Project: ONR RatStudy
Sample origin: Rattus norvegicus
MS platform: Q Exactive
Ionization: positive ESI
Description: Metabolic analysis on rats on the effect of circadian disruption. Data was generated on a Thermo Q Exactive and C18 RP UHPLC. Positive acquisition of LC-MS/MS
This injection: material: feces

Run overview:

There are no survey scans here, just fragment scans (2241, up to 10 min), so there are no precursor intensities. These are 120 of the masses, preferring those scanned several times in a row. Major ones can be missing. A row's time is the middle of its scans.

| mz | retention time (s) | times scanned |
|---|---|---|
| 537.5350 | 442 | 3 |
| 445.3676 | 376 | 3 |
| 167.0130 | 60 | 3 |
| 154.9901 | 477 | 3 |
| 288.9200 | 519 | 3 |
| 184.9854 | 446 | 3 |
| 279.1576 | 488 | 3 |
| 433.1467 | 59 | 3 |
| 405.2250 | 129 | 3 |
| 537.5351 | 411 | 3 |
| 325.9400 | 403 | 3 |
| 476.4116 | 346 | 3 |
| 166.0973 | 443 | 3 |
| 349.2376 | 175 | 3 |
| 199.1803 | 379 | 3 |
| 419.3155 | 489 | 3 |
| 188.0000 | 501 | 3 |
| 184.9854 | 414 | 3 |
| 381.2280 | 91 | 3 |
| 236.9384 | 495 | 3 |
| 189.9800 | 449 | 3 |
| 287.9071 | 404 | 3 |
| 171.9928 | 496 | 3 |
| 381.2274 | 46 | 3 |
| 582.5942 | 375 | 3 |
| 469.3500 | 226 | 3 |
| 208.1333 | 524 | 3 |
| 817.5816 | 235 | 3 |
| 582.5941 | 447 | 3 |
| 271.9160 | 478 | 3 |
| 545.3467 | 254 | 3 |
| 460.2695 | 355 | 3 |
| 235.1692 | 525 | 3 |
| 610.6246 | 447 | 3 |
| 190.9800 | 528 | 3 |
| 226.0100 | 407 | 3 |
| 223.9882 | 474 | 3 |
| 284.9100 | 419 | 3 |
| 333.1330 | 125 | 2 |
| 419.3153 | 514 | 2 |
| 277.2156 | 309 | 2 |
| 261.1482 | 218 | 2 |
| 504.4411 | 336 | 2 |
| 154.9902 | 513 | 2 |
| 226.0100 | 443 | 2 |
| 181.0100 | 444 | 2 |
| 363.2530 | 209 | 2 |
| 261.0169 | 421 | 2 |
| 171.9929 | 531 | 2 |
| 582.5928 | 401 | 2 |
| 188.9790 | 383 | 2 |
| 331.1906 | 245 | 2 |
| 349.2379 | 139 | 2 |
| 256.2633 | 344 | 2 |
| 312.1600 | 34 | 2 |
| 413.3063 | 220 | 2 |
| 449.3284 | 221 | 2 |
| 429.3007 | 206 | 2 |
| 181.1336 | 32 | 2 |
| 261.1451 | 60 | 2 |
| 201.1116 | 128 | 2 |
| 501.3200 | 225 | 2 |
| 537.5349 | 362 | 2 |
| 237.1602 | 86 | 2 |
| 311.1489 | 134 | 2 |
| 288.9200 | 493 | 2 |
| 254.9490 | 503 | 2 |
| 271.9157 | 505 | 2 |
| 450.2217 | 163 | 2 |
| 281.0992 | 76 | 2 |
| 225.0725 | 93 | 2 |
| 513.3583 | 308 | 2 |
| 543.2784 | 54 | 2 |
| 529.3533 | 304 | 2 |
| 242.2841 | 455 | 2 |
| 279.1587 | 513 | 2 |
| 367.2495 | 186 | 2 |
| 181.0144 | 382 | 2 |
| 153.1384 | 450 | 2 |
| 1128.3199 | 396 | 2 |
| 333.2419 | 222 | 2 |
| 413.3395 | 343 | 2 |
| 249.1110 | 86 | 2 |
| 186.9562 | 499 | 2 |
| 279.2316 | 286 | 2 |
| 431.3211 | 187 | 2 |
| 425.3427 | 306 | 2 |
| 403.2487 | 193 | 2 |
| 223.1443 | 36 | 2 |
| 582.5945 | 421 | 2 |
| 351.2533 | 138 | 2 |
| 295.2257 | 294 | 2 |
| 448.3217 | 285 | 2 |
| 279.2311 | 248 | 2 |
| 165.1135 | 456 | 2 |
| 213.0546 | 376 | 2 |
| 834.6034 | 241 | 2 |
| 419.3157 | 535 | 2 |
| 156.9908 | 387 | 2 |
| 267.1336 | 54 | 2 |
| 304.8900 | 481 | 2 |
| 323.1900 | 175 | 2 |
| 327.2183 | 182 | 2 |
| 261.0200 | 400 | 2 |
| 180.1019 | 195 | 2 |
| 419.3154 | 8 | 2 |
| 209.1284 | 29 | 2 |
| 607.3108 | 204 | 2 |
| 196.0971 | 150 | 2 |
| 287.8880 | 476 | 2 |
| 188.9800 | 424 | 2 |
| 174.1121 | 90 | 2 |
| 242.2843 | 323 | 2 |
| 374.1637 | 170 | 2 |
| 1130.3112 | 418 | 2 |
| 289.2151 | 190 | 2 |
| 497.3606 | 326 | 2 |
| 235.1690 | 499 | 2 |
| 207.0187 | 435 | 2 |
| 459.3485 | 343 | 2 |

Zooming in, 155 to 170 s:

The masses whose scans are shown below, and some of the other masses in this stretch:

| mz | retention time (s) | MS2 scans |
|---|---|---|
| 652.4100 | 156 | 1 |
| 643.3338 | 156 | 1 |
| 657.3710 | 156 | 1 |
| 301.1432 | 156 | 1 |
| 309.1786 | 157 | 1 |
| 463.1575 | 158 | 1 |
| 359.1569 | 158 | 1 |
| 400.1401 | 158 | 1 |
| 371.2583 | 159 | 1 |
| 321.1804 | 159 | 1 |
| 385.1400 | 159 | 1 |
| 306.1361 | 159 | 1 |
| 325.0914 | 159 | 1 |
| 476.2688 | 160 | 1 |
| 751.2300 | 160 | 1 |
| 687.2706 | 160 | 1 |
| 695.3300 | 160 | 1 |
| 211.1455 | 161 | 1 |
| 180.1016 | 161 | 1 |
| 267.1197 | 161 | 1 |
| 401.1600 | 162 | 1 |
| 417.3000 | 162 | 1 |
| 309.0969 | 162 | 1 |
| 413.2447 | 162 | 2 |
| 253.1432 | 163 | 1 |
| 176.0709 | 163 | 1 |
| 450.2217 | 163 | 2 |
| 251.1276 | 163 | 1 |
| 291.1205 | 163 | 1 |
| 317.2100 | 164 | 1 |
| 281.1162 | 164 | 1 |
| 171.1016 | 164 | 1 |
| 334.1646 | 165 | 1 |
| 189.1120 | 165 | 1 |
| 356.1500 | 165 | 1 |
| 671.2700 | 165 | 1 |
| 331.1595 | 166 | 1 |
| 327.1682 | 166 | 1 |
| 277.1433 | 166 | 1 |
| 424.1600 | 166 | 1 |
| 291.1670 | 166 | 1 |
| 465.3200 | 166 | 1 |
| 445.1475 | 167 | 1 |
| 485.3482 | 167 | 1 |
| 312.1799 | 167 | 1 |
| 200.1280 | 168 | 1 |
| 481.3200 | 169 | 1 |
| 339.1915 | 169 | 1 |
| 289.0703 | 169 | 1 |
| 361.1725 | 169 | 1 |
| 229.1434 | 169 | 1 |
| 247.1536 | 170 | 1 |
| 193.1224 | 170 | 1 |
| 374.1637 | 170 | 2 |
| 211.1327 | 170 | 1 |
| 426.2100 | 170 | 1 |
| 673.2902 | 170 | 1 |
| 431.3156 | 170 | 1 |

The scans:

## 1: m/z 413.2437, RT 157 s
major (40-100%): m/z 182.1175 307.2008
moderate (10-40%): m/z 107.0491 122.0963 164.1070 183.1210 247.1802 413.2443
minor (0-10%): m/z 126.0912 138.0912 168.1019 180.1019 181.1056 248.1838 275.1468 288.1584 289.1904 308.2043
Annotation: Ion formula probably C24H33N2O4+. (p = 0.79).
Assigned peaks: 413.2443 = C24H33N2O4+ (precursor); 307.2008 = C17H27N2O3+; 289.1904 = C17H25N2O2+; 247.1802 = C15H23N2O+; 182.1175 = C10H16NO2+; 180.1019 = C10H14NO2+; 164.1070 = C10H14NO+; 138.0912 = C8H12NO+; 122.0963 = C8H12N+; 107.0491 = C7H7O+

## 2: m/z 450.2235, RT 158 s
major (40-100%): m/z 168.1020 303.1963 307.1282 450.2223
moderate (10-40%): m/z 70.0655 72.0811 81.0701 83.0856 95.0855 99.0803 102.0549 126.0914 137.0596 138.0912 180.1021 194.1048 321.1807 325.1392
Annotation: Ion formula probably C22H32N3O7+. A better scan would help confirm this. (p = 0.65).
Assigned peaks: 450.2223 = C22H32N3O7+ (precursor); 325.1392 = C15H21N2O6+; 321.1807 = C17H25N2O4+; 307.1282 = C15H19N2O5+; 303.1963 = C19H27O3+; 194.1048 = C10H14N2O2+•; 180.1021 = C10H14NO2+; 168.1020 = C9H14NO2+; 138.0912 = C8H12NO+; 137.0596 = C8H9O2+; 126.0914 = C7H12NO+; 102.0549 = C4H8NO2+; 99.0803 = C6H11O+; 95.0855 = C7H11+; 83.0856 = C6H11+; 81.0701 = C6H9+; 72.0811 = C4H10N+; 70.0655 = C4H8N+

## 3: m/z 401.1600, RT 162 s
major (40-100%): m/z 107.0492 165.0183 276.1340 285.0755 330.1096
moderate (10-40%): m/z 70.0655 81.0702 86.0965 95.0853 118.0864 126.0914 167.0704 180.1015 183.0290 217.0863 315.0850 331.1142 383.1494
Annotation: Precursor loses H2O to 383.1494. By mass alone: 118.0864 C5H12NO2+, 95.0853 C7H11+, 86.0965 C5H12N+, 81.0702 C6H9+, 70.0655 C4H8N+. Possible markers: 70.0655 (proline immonium).

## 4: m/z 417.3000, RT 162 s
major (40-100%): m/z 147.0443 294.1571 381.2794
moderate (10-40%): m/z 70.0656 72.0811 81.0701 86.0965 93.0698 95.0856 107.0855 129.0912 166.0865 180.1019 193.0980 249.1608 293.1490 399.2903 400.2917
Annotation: Precursor loses H2O to 399.2903, 2 H2O to 381.2794. By mass alone: 107.0855 C8H11+, 95.0856 C7H11+, 93.0698 C7H9+, 86.0965 C5H12N+, 81.0701 C6H9+, 72.0811 C4H10N+, 70.0656 C4H8N+. Possible markers: 86.0965 (leucine or isoleucine immonium), 70.0656 (proline immonium).

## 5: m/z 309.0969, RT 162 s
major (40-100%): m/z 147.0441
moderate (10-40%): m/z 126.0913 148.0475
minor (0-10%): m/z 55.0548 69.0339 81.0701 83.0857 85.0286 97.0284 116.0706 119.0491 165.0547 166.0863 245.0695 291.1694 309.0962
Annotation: Ion formula probably C15H17O7+. (p = 0.62).
Assigned peaks: 309.0962 = C15H17O7+ (precursor); 147.0441 = C9H7O2+; 119.0491 = C8H7O+; 97.0284 = C5H5O2+; 83.0857 = C6H11+

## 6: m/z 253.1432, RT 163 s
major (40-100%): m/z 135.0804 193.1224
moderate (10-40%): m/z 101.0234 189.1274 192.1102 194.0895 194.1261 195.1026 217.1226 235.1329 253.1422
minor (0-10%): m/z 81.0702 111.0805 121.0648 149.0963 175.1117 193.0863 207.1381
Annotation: Likely formula C14H20O4 ([M+H]+, ion C14H21O4+). (p = 0.82).
Assigned peaks: 253.1422 = C14H21O4+ (precursor); 235.1329 = C14H19O3+ (loss of H2O); 217.1226 = C14H17O2+ (loss of 2 H2O); 207.1381 = C13H19O2+ (loss of CH2O2); 195.1026 = C11H15O3+ (loss of C3H6O); 193.1224 = C12H17O2+ (loss of C2H4O2); 193.0863 = C11H13O3+ (loss of C3H8O); 189.1274 = C13H17O+ (loss of CH2O2 + H2O); 175.1117 = C12H15O+ (loss of C2H6O3); 149.0963 = C10H13O+; 135.0804 = C9H11O+; 121.0648 = C8H9O+; 111.0805 = C7H11O+; 101.0234 = C4H5O3+; 81.0702 = C6H9+

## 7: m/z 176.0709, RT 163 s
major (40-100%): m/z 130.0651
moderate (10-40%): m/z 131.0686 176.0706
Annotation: [M+H]+ of C10H9NO2; best candidate, uncertain: Indole-3-acetic acid, O=C(O)Cc1c[nH]c2ccccc12. (p = 0.52).
Assigned peaks: 176.0706 = C10H10NO2+ (precursor); 130.0651 = C9H8N+ (loss of CH2O2)
Candidates for C10H9NO2 [M+H]+, with the chance of each: Indole-3-acetic acid, O=C(O)Cc1c[nH]c2ccccc12, p=52%; not listed, p=48%

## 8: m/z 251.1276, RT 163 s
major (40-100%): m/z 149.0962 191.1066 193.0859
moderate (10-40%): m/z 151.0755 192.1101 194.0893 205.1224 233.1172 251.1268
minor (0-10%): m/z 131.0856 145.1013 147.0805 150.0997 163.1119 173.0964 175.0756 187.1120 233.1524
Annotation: Likely formula C14H18O4 ([M+H]+, ion C14H19O4+). (p = 0.93).
Assigned peaks: 251.1268 = C14H19O4+ (precursor); 233.1172 = C14H17O3+ (loss of H2O); 205.1224 = C13H17O2+ (loss of CH2O2); 193.0859 = C11H13O3+ (loss of C3H6O); 191.1066 = C12H15O2+ (loss of C2H4O2); 175.0756 = C11H11O2+ (loss of C3H8O2); 173.0964 = C12H13O+ (loss of C2H6O3); 163.1119 = C11H15O+ (loss of C3H4O3); 151.0755 = C9H11O2+; 149.0962 = C10H13O+; 147.0805 = C10H11O+

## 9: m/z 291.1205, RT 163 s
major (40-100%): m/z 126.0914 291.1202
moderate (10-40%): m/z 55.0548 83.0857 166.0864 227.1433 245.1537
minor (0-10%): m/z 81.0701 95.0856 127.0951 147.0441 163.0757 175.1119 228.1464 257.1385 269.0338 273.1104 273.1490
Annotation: Likely formula C14H20O5 ([M+Na]+, ion C14H20NaO5+).

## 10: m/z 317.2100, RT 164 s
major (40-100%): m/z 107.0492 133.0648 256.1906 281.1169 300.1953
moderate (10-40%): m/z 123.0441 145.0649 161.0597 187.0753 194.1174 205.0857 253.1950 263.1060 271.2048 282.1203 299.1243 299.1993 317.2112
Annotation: Composition C20H29O3+; not identified further. (p = 1.00).
Assigned peaks: 317.2112 = C20H29O3+ (precursor); 299.1993 = C20H27O2+ (loss of H2O); 271.2048 = C19H27O+ (loss of CH2O2); 253.1950 = C19H25+ (loss of CH2O2 + H2O); 205.0857 = C12H13O3+; 187.0753 = C12H11O2+; 161.0597 = C10H9O2+; 145.0649 = C10H9O+; 133.0648 = C9H9O+; 123.0441 = C7H7O2+; 107.0492 = C7H7O+

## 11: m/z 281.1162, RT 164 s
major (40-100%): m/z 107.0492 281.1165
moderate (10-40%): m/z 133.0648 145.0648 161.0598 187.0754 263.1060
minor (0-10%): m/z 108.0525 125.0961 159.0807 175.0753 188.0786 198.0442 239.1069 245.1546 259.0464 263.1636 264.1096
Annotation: Composition C18H17O3+; not identified further. (p = 1.00).
Assigned peaks: 281.1165 = C18H17O3+ (precursor); 263.1060 = C18H15O2+ (loss of H2O); 239.1069 = C16H15O2+ (loss of C2H2O); 187.0754 = C12H11O2+ (loss of C6H6O); 161.0598 = C10H9O2+; 159.0807 = C11H11O+; 145.0648 = C10H9O+; 133.0648 = C9H9O+; 107.0492 = C7H7O+
Candidates, with the chance of each: Enterolactone, O=C1OCC(Cc2cccc(O)c2)C1Cc1cccc(O)c1 as [M+H-H2O]+, p=24%; O=CC(=Cc1ccc(O)cc1)CC=Cc1ccc(O)cc1 as [M+H]+, p=9%; not listed, p=67%

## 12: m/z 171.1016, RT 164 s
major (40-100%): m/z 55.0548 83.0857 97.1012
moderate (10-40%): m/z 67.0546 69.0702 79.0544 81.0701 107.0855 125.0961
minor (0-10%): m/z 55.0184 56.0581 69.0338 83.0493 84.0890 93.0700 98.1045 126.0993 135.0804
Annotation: Composition C9H15O3+; not identified further. (p = 1.00). Class: Lactones.
Assigned peaks: 125.0961 = C8H13O+ (loss of CH2O2); 107.0855 = C8H11+ (loss of CH2O2 + H2O); 97.1012 = C7H13+ (loss of C2H2O3); 93.0700 = C7H9+ (loss of C2H6O3); 83.0857 = C6H11+ (loss of C3H4O3); 83.0493 = C5H7O+ (loss of C4H8O2); 81.0701 = C6H9+ (loss of C3H6O3); 79.0544 = C6H7+ (loss of C3H8O3); 69.0702 = C5H9+; 69.0338 = C4H5O+; 67.0546 = C5H7+; 55.0548 = C4H7+; 55.0184 = C3H3O+

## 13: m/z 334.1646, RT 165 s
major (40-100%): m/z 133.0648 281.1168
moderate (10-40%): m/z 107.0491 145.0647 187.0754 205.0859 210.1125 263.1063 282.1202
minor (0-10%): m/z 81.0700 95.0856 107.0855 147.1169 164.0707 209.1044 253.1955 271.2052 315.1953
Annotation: Composition C18H24NO5+; not identified further. (p = 1.00).
Assigned peaks: 281.1168 = C18H17O3+ (loss of 2 H2O + NH3); 263.1063 = C18H15O2+; 210.1125 = C11H16NO3+; 205.0859 = C12H13O3+; 187.0754 = C12H11O2+; 164.0707 = C9H10NO2+; 147.1169 = C11H15+; 145.0647 = C10H9O+; 133.0648 = C9H9O+; 107.0855 = C8H11+; 107.0491 = C7H7O+; 95.0856 = C7H11+; 81.0700 = C6H9+

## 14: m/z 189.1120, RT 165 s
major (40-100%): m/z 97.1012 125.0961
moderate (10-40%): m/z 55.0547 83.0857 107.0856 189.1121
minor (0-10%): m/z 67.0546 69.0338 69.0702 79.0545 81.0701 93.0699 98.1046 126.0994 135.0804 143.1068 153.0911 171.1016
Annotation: [M+H]+ of Azelaic acid (C9H16O4); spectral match. O=C(O)CCCCCCCC(=O)O. Class: Lipids and lipid-like molecules / Fatty Acyls.
Assigned peaks: 189.1121 = C9H17O4+ (precursor); 171.1016 = C9H15O3+ (loss of H2O); 153.0911 = C9H13O2+ (loss of 2 H2O); 143.1068 = C8H15O2+ (loss of CH2O2); 135.0804 = C9H11O+ (loss of 3 H2O); 125.0961 = C8H13O+ (loss of CH2O2 + H2O); 107.0856 = C8H11+; 97.1012 = C7H13+ (loss of C2H4O4); 93.0699 = C7H9+; 83.0857 = C6H11+; 81.0701 = C6H9+; 79.0545 = C6H7+; 69.0702 = C5H9+; 69.0338 = C4H5O+; 67.0546 = C5H7+; 55.0547 = C4H7+

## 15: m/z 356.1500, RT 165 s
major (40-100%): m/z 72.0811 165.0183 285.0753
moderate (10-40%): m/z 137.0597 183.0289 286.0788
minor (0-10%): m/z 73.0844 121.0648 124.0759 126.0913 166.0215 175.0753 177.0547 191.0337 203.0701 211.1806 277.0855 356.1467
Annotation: Likely formula C20H21NO5 ([M+H]+, ion C20H22NO5+). (p = 0.92).
Assigned peaks: 356.1467 = C20H22NO5+ (precursor); 285.0753 = C16H13O5+ (loss of C4H9N); 203.0701 = C12H11O3+; 183.0289 = C8H7O5+; 165.0183 = C8H5O4+; 137.0597 = C8H9O2+; 126.0913 = C7H12NO+; 72.0811 = C4H10N+

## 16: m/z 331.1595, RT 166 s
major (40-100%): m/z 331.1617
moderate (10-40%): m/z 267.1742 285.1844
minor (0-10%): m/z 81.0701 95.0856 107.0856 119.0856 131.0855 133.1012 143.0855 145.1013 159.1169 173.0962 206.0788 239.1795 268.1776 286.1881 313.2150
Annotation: By mass alone: 131.0855 C10H11+, 119.0856 C9H11+, 107.0856 C8H11+, 95.0856 C7H11+, 81.0701 C6H9+.

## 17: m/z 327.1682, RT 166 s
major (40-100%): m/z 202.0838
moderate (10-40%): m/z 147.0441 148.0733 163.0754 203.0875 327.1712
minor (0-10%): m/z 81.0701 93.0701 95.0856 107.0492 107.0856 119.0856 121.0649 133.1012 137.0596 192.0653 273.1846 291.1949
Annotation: Ion formula probably C17H24N2NaO3+. Another ion of the same compound would help confirm this. (p = 0.85).
Assigned peaks: 327.1712 = C17H24N2NaO3+ (precursor); 202.0838 = C10H13NNaO2+; 192.0653 = C10H10NO3+; 163.0754 = C10H11O2+; 148.0733 = C7H11NNaO+; 147.0441 = C9H7O2+; 137.0596 = C8H9O2+; 133.1012 = C10H13+; 121.0649 = C8H9O+; 119.0856 = C9H11+; 107.0856 = C8H11+; 107.0492 = C7H7O+; 95.0856 = C7H11+; 93.0701 = C7H9+; 81.0701 = C6H9+

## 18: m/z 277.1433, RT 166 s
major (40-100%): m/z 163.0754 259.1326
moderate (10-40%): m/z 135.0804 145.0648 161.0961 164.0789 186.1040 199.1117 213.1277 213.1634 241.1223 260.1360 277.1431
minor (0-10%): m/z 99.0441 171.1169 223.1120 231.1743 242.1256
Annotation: Composition C16H21O4+; not identified further. (p = 1.00).
Assigned peaks: 277.1431 = C16H21O4+ (precursor); 259.1326 = C16H19O3+ (loss of H2O); 241.1223 = C16H17O2+ (loss of 2 H2O); 223.1120 = C16H15O+ (loss of 3 H2O); 213.1277 = C15H17O+ (loss of CH2O2 + H2O); 199.1117 = C14H15O+ (loss of C2H6O3); 186.1040 = C13H14O+•; 171.1169 = C13H15+; 163.0754 = C10H11O2+; 161.0961 = C11H13O+; 145.0648 = C10H9O+; 135.0804 = C9H11O+; 99.0441 = C5H7O2+

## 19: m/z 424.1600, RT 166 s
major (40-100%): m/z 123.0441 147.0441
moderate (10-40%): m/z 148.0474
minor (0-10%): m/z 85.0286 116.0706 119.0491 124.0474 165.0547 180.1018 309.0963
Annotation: Ion formula probably C20H26NO9+. (p = 0.75).
Assigned peaks: 180.1018 = C10H14NO2+; 165.0547 = C9H9O3+; 147.0441 = C9H7O2+; 123.0441 = C7H7O2+

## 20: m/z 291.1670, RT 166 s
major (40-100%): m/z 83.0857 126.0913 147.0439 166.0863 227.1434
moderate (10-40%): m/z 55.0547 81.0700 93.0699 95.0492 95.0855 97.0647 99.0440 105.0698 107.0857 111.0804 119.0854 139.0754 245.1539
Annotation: By mass alone: 119.0854 C9H11+, 107.0857 C8H11+, 105.0698 C8H9+, 95.0855 C7H11+, 93.0699 C7H9+, 83.0857 C6H11+, 81.0700 C6H9+, 55.0547 C4H7+.

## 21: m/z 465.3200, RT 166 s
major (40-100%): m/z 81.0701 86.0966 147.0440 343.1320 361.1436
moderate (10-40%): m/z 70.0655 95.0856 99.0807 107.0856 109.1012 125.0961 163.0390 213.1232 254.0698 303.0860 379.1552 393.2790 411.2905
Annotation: Precursor loses 3 H2O to 411.2905. By mass alone: 109.1012 C8H13+, 107.0856 C8H11+, 99.0807 C6H11O+, 95.0856 C7H11+, 86.0966 C5H12N+, 81.0701 C6H9+, 70.0655 C4H8N+. Possible markers: 86.0966 (leucine or isoleucine immonium), 70.0655 (proline immonium).

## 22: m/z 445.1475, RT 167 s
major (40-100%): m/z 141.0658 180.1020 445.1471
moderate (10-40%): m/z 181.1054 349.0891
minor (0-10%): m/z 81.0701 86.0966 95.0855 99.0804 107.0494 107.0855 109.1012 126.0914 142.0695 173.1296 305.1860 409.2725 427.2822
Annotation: By mass alone: 141.0658 C6H9N2O2+, 86.0966 C5H12N+, 81.0701 C6H9+.

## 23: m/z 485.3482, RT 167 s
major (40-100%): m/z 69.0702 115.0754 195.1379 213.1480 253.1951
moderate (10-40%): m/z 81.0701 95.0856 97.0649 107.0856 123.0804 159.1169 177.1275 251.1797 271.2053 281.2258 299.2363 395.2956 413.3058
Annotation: By mass alone: 159.1169 C12H15+, 107.0856 C8H11+, 95.0856 C7H11+, 81.0701 C6H9+, 69.0702 C5H9+.

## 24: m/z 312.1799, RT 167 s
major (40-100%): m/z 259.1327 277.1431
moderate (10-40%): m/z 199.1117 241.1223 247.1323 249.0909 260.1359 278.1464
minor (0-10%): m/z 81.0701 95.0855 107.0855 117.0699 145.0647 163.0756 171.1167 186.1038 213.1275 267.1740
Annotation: Ion formula probably C16H26NO5+. (p = 0.54).
Assigned peaks: 277.1431 = C16H21O4+ (loss of H2O + NH3); 259.1327 = C16H19O3+ (loss of 2 H2O + NH3); 247.1323 = C15H19O3+; 241.1223 = C16H17O2+; 213.1275 = C15H17O+; 199.1117 = C14H15O+; 171.1167 = C13H15+; 163.0756 = C10H11O2+; 145.0647 = C10H9O+; 117.0699 = C9H9+; 107.0855 = C8H11+; 95.0855 = C7H11+; 81.0701 = C6H9+

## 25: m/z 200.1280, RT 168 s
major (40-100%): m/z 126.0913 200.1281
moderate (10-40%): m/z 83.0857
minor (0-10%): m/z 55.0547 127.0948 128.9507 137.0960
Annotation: Composition C10H18NO3+; not identified further. (p = 0.97).
Assigned peaks: 200.1281 = C10H18NO3+ (precursor); 126.0913 = C7H12NO+ (loss of C3H6O2); 83.0857 = C6H11+; 55.0547 = C4H7+

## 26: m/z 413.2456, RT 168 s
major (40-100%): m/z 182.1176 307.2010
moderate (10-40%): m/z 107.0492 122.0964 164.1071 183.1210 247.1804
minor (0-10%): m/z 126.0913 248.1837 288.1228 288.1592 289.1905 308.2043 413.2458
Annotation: Ion formula probably C24H33N2O4+. (p = 0.79).
Assigned peaks: 413.2458 = C24H33N2O4+ (precursor); 307.2010 = C17H27N2O3+; 289.1905 = C17H25N2O2+; 247.1804 = C15H23N2O+; 182.1176 = C10H16NO2+; 164.1071 = C10H14NO+; 126.0913 = C7H12NO+; 122.0964 = C8H12N+; 107.0492 = C7H7O+

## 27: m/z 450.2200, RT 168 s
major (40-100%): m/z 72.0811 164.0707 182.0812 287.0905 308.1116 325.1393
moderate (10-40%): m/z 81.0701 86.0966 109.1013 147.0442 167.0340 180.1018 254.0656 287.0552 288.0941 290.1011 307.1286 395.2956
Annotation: By mass alone: 109.1013 C8H13+, 86.0966 C5H12N+, 81.0701 C6H9+, 72.0811 C4H10N+. Possible markers: 86.0966 (leucine or isoleucine immonium).

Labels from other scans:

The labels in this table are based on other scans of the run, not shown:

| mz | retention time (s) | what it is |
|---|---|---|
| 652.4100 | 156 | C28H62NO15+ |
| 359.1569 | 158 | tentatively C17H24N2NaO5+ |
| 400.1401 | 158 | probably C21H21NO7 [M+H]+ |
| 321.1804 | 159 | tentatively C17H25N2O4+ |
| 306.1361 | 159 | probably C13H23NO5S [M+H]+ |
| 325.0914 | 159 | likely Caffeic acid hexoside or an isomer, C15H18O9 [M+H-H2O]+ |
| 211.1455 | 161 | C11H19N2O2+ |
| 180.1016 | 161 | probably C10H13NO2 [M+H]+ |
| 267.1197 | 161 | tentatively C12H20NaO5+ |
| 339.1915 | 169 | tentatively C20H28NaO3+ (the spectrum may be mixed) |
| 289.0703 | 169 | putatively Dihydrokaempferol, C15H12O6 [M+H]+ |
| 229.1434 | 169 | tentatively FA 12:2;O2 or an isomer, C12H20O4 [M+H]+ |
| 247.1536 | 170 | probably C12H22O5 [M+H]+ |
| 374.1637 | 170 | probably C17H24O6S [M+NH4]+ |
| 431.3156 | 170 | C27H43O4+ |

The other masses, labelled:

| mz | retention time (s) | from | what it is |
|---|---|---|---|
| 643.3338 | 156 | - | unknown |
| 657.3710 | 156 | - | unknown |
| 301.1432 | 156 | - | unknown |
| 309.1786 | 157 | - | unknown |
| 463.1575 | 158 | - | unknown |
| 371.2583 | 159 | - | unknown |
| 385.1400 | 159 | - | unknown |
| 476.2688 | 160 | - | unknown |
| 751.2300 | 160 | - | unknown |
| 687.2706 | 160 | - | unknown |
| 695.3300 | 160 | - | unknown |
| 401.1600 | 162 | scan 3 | unknown |
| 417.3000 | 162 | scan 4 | unknown |
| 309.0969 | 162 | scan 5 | tentatively C15H17O7+ |
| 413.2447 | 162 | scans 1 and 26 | tentatively C24H33N2O4+ |
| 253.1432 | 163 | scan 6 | probably C14H20O4 [M+H]+ |
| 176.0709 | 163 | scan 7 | tentatively Indole-3-acetic acid, C10H9NO2 [M+H]+ |
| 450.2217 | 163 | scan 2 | tentatively C22H32N3O7+ |
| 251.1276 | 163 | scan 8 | probably C14H18O4 [M+H]+ |
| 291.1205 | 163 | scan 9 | probably C14H20O5 [M+Na]+ |
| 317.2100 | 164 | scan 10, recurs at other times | C20H29O3+ (perhaps background, or a peak's tail) |
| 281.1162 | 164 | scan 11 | C18H17O3+ |
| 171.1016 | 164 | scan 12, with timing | probably [M+H-H2O]+ of the molecule that gives 189.1120 (putatively Azelaic acid) |
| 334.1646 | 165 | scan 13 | C18H24NO5+ |
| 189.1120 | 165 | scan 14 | putatively Azelaic acid, C9H16O4 [M+H]+ |
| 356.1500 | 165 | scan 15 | probably C20H21NO5 [M+H]+ |
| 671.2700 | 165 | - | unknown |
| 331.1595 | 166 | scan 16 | unknown |
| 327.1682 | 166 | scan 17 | tentatively C17H24N2NaO3+ |
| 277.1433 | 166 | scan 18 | C16H21O4+ |
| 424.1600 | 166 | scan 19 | tentatively C20H26NO9+ |
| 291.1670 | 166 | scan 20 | unknown |
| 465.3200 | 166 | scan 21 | unknown |
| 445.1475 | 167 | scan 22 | unknown |
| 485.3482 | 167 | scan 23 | unknown |
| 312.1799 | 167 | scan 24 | tentatively C16H26NO5+ |
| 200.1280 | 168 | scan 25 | C10H18NO3+ |
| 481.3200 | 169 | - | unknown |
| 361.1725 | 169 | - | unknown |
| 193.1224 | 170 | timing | probably [M+H-2H2O]+ of the molecule that gives 229.1434 (tentatively FA 12:2;O2 or an isomer) |
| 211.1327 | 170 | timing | probably [M+H-H2O]+ of the molecule that gives 229.1434 (tentatively FA 12:2;O2 or an isomer) |
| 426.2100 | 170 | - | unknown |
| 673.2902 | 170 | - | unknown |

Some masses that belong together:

- At 165 s, 2 masses probably come from one molecule, putatively Azelaic acid (C9H16O4): 189.1120 [M+H]+ and 171.1016 [M+H-H2O]+.
- At 169 s, 3 masses probably come from one molecule, tentatively FA 12:2;O2 or an isomer (C12H20O4): 229.1434 [M+H]+, 211.1327 [M+H-H2O]+ and 193.1224 [M+H-2H2O]+.